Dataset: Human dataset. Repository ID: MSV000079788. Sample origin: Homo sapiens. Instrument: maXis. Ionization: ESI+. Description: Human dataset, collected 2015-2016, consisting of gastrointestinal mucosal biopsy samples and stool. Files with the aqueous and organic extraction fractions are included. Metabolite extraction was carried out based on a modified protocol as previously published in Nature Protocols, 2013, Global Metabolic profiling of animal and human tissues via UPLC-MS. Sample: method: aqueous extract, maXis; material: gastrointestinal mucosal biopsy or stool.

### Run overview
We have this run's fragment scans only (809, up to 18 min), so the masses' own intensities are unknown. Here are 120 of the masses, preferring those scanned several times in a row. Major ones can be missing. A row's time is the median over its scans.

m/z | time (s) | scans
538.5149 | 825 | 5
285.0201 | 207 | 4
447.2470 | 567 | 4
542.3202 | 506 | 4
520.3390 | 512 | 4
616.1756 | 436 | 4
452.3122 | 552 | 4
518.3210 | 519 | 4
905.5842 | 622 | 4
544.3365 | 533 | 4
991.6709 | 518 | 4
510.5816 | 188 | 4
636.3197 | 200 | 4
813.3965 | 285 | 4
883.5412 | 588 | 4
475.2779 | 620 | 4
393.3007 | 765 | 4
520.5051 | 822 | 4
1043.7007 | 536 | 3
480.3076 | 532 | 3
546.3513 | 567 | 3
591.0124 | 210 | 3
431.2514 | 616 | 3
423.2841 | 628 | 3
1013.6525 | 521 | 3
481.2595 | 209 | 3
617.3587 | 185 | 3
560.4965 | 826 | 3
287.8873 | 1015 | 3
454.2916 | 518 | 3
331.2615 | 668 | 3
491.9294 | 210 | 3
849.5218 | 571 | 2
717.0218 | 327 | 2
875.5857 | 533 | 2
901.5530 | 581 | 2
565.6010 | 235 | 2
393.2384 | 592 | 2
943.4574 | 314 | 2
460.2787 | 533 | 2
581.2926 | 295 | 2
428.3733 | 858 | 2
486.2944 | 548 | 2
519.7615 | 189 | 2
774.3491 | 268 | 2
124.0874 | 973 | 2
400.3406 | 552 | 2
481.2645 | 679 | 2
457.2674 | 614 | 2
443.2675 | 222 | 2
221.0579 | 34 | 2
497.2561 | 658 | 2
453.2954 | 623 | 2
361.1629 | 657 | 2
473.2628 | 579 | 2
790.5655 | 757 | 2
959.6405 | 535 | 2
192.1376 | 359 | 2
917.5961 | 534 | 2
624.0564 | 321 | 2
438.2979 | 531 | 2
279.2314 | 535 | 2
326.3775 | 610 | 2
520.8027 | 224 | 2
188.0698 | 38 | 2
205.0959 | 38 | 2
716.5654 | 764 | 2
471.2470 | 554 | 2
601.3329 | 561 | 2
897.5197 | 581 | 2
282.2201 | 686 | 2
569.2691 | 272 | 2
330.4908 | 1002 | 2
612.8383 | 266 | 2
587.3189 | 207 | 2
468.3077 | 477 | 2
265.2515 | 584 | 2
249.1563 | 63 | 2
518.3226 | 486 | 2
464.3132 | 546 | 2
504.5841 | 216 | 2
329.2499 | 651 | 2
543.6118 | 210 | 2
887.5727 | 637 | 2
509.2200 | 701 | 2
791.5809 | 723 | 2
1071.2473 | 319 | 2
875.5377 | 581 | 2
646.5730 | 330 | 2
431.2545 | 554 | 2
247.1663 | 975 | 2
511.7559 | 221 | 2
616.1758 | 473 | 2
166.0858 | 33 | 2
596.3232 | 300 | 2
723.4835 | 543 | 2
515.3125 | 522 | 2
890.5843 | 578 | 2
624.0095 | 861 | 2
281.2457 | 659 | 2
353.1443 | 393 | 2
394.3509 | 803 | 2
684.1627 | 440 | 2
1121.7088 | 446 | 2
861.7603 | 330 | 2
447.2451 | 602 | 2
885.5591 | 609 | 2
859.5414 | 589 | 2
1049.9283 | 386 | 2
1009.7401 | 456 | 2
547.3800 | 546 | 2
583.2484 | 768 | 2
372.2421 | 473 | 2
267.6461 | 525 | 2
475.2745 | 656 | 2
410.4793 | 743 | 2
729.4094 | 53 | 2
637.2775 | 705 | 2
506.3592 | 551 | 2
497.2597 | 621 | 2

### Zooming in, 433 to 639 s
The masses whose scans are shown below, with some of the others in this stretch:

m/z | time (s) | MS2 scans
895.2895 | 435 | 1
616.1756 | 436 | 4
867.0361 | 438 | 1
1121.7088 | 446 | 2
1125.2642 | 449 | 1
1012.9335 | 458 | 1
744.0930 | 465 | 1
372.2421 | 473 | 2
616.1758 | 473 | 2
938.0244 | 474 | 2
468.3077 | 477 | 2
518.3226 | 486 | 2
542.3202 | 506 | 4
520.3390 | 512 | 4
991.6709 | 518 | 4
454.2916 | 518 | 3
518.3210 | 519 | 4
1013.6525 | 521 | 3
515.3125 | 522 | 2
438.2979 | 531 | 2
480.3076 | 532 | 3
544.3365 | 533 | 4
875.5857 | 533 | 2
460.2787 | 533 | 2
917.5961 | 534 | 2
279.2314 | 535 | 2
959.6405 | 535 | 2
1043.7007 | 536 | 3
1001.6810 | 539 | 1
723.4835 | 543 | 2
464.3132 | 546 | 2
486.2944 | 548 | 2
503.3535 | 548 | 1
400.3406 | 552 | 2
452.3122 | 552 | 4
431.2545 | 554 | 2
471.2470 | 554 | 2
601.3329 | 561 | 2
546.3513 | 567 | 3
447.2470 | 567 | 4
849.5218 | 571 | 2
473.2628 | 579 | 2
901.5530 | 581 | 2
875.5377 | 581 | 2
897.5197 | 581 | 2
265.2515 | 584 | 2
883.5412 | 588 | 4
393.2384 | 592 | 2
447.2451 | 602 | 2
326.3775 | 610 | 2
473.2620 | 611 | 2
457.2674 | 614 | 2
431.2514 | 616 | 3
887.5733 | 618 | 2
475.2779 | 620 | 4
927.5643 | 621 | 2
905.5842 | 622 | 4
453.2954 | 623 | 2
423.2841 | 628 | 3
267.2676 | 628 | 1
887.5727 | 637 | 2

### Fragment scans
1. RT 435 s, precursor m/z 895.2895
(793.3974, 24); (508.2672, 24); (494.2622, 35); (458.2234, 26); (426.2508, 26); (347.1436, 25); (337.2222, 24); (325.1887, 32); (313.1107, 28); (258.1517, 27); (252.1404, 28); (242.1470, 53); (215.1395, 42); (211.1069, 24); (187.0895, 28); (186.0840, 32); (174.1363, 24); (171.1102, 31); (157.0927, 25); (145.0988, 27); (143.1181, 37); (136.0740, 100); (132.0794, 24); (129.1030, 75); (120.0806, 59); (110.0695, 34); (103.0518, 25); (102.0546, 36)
Small ions: 120.0806 C8H10N+, 102.0546 C4H8NO2+. Commonly read as 120.0806 (phenylalanine immonium), though other structures fit.

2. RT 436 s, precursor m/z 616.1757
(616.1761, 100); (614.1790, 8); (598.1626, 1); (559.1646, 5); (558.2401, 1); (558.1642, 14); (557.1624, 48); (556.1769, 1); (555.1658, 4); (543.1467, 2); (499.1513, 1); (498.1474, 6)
Ranked ion formulas (unconfirmed): C28H30N3O13+, score 0.25.

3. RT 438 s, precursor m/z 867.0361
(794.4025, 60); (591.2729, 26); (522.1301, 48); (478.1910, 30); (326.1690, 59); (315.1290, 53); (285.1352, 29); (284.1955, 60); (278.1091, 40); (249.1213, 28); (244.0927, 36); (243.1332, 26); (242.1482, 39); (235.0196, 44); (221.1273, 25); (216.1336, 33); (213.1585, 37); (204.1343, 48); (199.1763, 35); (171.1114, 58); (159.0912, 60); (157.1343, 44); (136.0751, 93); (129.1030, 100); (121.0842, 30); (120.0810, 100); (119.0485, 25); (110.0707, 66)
Small ions: 157.1343 C8H17N2O+, 120.0810 C8H10N+. Commonly read as 120.0810 (phenylalanine immonium), though other structures fit.

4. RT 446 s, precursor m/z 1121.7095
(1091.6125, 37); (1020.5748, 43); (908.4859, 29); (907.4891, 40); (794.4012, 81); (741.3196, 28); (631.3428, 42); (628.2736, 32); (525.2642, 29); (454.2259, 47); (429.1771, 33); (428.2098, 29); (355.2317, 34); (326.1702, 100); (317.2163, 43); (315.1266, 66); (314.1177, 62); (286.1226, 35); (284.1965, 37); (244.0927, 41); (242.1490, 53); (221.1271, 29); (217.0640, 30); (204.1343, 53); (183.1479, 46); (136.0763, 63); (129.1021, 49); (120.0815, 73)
Small ions: 136.0763 C8H10NO+, 120.0815 C8H10N+. Commonly read as 136.0763 (tyrosine immonium), 120.0815 (phenylalanine immonium), though other structures fit.

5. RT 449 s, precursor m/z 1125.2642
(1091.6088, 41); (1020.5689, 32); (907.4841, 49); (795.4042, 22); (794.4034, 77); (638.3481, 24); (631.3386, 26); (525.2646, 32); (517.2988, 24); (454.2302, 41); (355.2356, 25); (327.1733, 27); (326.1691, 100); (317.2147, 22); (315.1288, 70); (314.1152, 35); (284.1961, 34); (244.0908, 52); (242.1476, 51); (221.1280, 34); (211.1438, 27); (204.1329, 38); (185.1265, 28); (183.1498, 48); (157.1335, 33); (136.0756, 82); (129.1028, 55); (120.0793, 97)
Unknown.

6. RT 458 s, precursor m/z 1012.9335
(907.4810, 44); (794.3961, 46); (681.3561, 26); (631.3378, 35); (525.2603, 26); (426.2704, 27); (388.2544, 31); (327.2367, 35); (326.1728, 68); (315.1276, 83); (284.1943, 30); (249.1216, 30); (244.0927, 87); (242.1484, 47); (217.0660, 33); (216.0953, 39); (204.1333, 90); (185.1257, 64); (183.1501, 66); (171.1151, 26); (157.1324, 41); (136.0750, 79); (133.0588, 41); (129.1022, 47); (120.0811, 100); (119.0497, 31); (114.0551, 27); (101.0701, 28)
Small ions: 120.0811 C8H10N+, 114.0551 C5H8NO2+, 101.0701 C4H9N2O+. Commonly read as 120.0811 (phenylalanine immonium), though other structures fit.

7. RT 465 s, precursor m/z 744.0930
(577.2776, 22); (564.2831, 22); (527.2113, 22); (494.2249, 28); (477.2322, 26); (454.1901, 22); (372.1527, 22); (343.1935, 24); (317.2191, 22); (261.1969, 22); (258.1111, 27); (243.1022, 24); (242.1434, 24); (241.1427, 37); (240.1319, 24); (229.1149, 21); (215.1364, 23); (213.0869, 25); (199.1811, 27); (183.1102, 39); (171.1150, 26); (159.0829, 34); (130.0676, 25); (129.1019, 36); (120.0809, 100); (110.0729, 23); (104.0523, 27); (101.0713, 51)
Small ions: 120.0809 C8H10N+, 101.0713 C4H9N2O+. Commonly read as 120.0809 (phenylalanine immonium), though other structures fit.

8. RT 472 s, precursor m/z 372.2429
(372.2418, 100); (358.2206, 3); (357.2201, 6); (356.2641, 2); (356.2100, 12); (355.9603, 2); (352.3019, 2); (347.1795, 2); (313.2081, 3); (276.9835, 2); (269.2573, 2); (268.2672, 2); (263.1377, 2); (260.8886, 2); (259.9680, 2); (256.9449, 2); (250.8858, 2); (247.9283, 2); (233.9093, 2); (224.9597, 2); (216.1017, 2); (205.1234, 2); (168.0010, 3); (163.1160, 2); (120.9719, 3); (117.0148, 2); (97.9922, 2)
Ion formula probably C25H30N3+.

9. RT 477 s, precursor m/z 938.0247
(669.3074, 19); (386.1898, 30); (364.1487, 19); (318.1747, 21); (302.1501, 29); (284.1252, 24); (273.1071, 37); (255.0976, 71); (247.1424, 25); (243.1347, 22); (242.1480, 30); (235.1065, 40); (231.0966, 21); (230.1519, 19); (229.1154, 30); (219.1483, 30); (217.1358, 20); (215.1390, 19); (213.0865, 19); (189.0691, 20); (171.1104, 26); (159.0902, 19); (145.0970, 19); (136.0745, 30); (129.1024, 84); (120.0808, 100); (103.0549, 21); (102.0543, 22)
Small ions: 120.0808 C8H10N+, 103.0549 C8H7+, 102.0543 C4H8NO2+. Commonly read as 120.0808 (phenylalanine immonium), though other structures fit.

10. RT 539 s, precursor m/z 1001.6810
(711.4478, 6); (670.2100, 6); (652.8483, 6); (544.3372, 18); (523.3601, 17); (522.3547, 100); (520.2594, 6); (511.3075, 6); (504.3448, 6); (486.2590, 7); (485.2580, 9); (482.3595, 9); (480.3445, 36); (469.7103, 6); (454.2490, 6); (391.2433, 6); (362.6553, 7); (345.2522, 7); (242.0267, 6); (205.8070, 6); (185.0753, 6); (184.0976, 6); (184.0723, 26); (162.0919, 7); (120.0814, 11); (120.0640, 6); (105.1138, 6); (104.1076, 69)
Small ions: 120.0814 C8H10N+, 120.0640 C4H10NO3+, 104.1076 C5H14NO+. Commonly read as 104.1076 (choline), though other structures fit.

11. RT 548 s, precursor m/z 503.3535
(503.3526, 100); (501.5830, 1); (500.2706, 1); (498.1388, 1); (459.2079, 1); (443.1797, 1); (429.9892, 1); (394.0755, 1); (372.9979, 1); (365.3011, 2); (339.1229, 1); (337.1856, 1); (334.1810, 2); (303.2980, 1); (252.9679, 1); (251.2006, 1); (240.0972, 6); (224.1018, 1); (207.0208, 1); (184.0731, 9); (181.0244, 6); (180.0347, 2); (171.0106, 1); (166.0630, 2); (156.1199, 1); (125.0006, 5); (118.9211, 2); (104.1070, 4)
Small ions: 104.1070 C5H14NO+. Commonly read as 104.1070 (choline), though other structures fit.

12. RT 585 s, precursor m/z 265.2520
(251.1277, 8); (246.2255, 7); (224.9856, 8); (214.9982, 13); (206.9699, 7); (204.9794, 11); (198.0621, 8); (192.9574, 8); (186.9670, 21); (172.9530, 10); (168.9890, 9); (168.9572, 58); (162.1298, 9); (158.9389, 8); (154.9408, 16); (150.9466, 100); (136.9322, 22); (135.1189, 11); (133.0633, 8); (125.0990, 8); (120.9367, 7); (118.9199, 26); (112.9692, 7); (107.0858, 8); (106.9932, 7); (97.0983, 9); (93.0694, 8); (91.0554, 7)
Ion formula probably C18H33O+. This scan alone may not settle the call. Much of the strong signal is not assigned to this ion.

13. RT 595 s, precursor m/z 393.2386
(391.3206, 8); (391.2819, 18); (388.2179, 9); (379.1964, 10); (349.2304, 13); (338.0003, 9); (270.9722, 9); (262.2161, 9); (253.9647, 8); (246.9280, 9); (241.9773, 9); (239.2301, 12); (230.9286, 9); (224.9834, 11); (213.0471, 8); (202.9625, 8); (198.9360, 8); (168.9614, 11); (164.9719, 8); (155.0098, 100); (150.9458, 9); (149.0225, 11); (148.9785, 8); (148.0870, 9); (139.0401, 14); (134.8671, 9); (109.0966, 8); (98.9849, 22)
Ion formula probably C19H38O6P+.

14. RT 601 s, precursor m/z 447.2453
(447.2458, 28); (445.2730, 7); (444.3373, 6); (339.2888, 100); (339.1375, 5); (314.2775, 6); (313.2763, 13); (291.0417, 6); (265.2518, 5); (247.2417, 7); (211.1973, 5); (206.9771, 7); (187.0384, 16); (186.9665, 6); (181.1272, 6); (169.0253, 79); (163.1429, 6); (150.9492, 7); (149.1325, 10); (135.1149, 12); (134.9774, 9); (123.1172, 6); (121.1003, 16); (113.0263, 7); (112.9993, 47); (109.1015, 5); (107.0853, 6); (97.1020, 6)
Small ions: 163.1429 C7H19N2O2+, 149.1325 C11H17+, 123.1172 C9H15+, 107.0853 C8H11+, 97.1020 C7H13+.

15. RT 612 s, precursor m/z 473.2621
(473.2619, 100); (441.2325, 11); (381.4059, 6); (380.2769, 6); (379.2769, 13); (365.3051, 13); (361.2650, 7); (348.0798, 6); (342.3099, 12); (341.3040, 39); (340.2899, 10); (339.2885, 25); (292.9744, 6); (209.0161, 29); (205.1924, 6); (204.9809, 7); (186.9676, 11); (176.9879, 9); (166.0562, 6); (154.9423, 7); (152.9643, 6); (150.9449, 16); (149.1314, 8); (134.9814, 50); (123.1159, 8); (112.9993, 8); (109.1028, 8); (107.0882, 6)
Tentatively CCCCCCCCC=CCCCCCCCC(=O)OCC(O)COP(=O)(O)OC or a related isomer (C22H43O7P, [M+Na]+).

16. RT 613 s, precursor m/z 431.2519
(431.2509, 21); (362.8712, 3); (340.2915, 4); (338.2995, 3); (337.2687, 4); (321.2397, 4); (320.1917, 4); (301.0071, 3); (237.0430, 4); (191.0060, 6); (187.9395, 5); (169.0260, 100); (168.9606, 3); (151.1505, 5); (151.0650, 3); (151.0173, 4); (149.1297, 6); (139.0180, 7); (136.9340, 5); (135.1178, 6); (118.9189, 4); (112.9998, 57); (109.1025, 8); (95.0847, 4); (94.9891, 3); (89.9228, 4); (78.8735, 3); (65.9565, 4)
Small ions: 135.1178 C10H15+. Ranked ion formulas (unconfirmed): C20H41NaO6P+, score 0.14.

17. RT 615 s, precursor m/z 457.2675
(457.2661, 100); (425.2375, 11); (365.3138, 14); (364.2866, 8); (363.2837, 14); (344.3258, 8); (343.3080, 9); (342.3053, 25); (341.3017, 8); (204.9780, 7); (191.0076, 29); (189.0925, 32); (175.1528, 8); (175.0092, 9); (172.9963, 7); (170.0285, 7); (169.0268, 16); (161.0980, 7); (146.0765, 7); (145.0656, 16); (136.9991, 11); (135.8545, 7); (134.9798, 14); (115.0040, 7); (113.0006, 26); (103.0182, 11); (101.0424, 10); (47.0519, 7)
The ion is C22H43NaO6P+. This ion alone may not settle the call.

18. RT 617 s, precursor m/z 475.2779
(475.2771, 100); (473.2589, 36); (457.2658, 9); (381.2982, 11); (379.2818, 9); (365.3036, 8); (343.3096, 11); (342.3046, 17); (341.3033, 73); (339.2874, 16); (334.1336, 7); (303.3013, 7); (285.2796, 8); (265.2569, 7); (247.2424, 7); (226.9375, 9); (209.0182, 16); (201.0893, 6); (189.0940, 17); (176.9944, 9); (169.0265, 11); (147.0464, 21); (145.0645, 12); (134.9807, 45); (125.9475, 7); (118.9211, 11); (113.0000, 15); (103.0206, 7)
Losses from the precursor: H2O to 457.2658. Tentatively CCCCCCCCCCCCCCCCCC(=O)OCC(O)COP(=O)(O)OC or a related isomer (C22H45O7P, [M+Na]+).

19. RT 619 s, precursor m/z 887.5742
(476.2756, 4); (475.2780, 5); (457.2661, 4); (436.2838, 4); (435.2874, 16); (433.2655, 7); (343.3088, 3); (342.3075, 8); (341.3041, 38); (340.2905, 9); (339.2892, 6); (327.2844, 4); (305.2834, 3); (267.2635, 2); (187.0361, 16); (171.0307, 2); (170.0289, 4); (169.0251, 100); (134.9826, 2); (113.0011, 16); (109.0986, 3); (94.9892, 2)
Ion formula probably C44H89O13P2+. This ion alone may not settle the call.

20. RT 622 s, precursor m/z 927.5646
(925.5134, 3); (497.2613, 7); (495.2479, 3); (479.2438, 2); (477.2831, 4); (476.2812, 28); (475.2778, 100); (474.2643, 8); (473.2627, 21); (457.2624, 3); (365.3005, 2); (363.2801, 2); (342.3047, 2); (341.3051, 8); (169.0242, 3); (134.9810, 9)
Appears at about the same time as scan 18, and together they fit one molecule, C22H45O7P, as [M+Na]+ there and [2M+Na]+ here. So this ion is probably C44H90NaO14P2+.

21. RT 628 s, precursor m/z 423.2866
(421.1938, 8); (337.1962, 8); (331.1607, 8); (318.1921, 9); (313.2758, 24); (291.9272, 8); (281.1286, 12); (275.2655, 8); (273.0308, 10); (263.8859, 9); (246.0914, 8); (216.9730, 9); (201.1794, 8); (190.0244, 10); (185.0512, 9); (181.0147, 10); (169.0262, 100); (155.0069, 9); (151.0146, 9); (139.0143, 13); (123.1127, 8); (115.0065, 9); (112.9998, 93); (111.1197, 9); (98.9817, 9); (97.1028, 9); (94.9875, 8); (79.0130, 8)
Ranked ion formulas (unconfirmed): C21H44O6P+, score 0.37.

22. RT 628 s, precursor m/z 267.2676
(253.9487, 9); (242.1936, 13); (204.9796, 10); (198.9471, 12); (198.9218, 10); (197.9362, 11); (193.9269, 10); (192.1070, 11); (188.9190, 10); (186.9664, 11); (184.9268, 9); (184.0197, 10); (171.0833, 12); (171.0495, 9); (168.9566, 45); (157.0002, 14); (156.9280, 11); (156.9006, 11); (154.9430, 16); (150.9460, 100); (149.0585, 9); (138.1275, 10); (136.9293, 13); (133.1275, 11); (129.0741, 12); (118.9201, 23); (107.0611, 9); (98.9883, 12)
Ion formula probably C18H35O+. Much of the strong signal is not assigned to this ion.

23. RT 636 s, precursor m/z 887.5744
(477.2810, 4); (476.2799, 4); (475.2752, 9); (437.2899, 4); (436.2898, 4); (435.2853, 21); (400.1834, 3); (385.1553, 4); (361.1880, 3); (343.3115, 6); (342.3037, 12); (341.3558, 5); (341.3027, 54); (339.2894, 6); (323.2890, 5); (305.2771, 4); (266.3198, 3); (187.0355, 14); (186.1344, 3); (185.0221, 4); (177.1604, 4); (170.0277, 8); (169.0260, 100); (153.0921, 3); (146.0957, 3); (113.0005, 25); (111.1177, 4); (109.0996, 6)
Ion formula probably C44H89O13P2+. This ion alone may not settle the call.

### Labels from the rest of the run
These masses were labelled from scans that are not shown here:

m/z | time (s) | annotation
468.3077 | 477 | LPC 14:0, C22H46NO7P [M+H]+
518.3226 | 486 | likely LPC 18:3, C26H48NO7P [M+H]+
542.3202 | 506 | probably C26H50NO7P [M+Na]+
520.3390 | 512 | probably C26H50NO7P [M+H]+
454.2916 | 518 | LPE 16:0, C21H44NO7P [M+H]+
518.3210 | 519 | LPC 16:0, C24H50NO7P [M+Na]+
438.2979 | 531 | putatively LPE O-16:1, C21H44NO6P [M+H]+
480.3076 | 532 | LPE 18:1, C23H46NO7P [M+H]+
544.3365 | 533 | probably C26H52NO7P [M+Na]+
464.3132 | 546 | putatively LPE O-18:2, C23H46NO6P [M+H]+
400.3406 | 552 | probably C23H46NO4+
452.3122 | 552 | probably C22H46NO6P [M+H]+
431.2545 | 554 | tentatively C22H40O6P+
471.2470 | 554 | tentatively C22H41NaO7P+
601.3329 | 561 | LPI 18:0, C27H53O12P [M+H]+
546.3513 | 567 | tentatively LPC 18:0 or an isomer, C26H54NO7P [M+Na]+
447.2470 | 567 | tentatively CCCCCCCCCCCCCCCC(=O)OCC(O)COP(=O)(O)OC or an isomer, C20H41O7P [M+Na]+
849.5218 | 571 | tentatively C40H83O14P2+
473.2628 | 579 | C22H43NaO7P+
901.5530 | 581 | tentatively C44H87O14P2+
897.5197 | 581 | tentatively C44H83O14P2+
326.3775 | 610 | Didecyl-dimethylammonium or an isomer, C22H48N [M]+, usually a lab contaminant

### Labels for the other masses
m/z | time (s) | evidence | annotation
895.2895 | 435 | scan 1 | unlabelled
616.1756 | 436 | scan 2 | unlabelled
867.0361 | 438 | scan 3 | unlabelled
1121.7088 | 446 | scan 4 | unlabelled
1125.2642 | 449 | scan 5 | unlabelled
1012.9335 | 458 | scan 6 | unlabelled
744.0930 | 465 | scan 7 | unlabelled
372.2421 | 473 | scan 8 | tentatively C25H30N3+
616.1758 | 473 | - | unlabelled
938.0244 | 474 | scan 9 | unlabelled
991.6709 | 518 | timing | probably [2M+H]+ of the molecule that gives 518.3210 (LPC 16:0)
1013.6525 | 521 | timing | probably [2M+Na]+ of the molecule that gives 518.3210 (LPC 16:0)
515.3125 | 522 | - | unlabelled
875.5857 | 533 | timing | probably [2M+H]+ of the molecule that gives 438.2979 (putatively LPE O-16:1)
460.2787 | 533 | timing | probably [M+Na]+ of the molecule that gives 438.2979 (putatively LPE O-16:1)
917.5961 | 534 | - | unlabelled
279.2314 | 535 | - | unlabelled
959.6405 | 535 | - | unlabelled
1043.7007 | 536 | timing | probably [2M+H]+ of the molecule that gives 544.3365 (C26H52NO7P)
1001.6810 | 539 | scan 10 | unlabelled
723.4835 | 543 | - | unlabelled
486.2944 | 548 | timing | probably [M+Na]+ of the molecule that gives 464.3132 (putatively LPE O-18:2)
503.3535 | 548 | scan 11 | unlabelled
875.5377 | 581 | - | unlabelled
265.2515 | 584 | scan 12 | tentatively C18H33O+ (the spectrum may be mixed)
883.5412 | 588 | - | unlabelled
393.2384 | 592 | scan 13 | tentatively C19H38O6P+
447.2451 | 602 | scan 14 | unlabelled
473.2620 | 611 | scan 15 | tentatively CCCCCCCCC=CCCCCCCCC(=O)OCC(O)COP(=O)(O)OC or an isomer, C22H43O7P [M+Na]+
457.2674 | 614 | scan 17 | probably C22H43NaO6P+
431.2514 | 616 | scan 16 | unlabelled
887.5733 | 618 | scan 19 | tentatively C44H89O13P2+
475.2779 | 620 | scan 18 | tentatively CCCCCCCCCCCCCCCCCC(=O)OCC(O)COP(=O)(O)OC or an isomer, C22H45O7P [M+Na]+
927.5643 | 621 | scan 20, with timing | probably [2M+Na]+ of the molecule that gives 475.2779 (tentatively CCCCCCCCCCCCCCCCCC(=O)OCC(O)COP(=O)(O)OC or an isomer)
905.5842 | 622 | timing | probably [2M+H]+ of the molecule that gives 475.2779 (tentatively CCCCCCCCCCCCCCCCCC(=O)OCC(O)COP(=O)(O)OC or an isomer)
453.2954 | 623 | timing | probably [M+H]+ of the molecule that gives 475.2779 (tentatively CCCCCCCCCCCCCCCCCC(=O)OCC(O)COP(=O)(O)OC or an isomer)
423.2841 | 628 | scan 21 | unlabelled
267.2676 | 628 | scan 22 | tentatively C18H35O+ (the spectrum may be mixed)
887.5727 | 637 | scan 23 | tentatively C44H89O13P2+

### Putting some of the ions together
- At 519 s, 3 masses probably come from one molecule, LPC 16:0 (C24H50NO7P): 518.3210 [M+Na]+, 991.6709 [2M+H]+ and 1013.6525 [2M+Na]+.
- At 531 s, 3 masses probably come from one molecule, putatively LPE O-16:1 (C21H44NO6P): 438.2979 [M+H]+, 460.2787 [M+Na]+ and 875.5857 [2M+H]+.
- At 533 s, 2 masses probably come from one molecule, C26H52NO7P: 544.3365 [M+Na]+ and 1043.7007 [2M+H]+.
- At 546 s, 2 masses probably come from one molecule, putatively LPE O-18:2 (C23H46NO6P): 464.3132 [M+H]+ and 486.2944 [M+Na]+.
- At 620 s, 4 masses probably come from one molecule, tentatively CCCCCCCCCCCCCCCCCC(=O)OCC(O)COP(=O)(O)OC or an isomer (C22H45O7P): 475.2779 [M+Na]+, 453.2954 [M+H]+, 905.5842 [2M+H]+ and 927.5643 [2M+Na]+.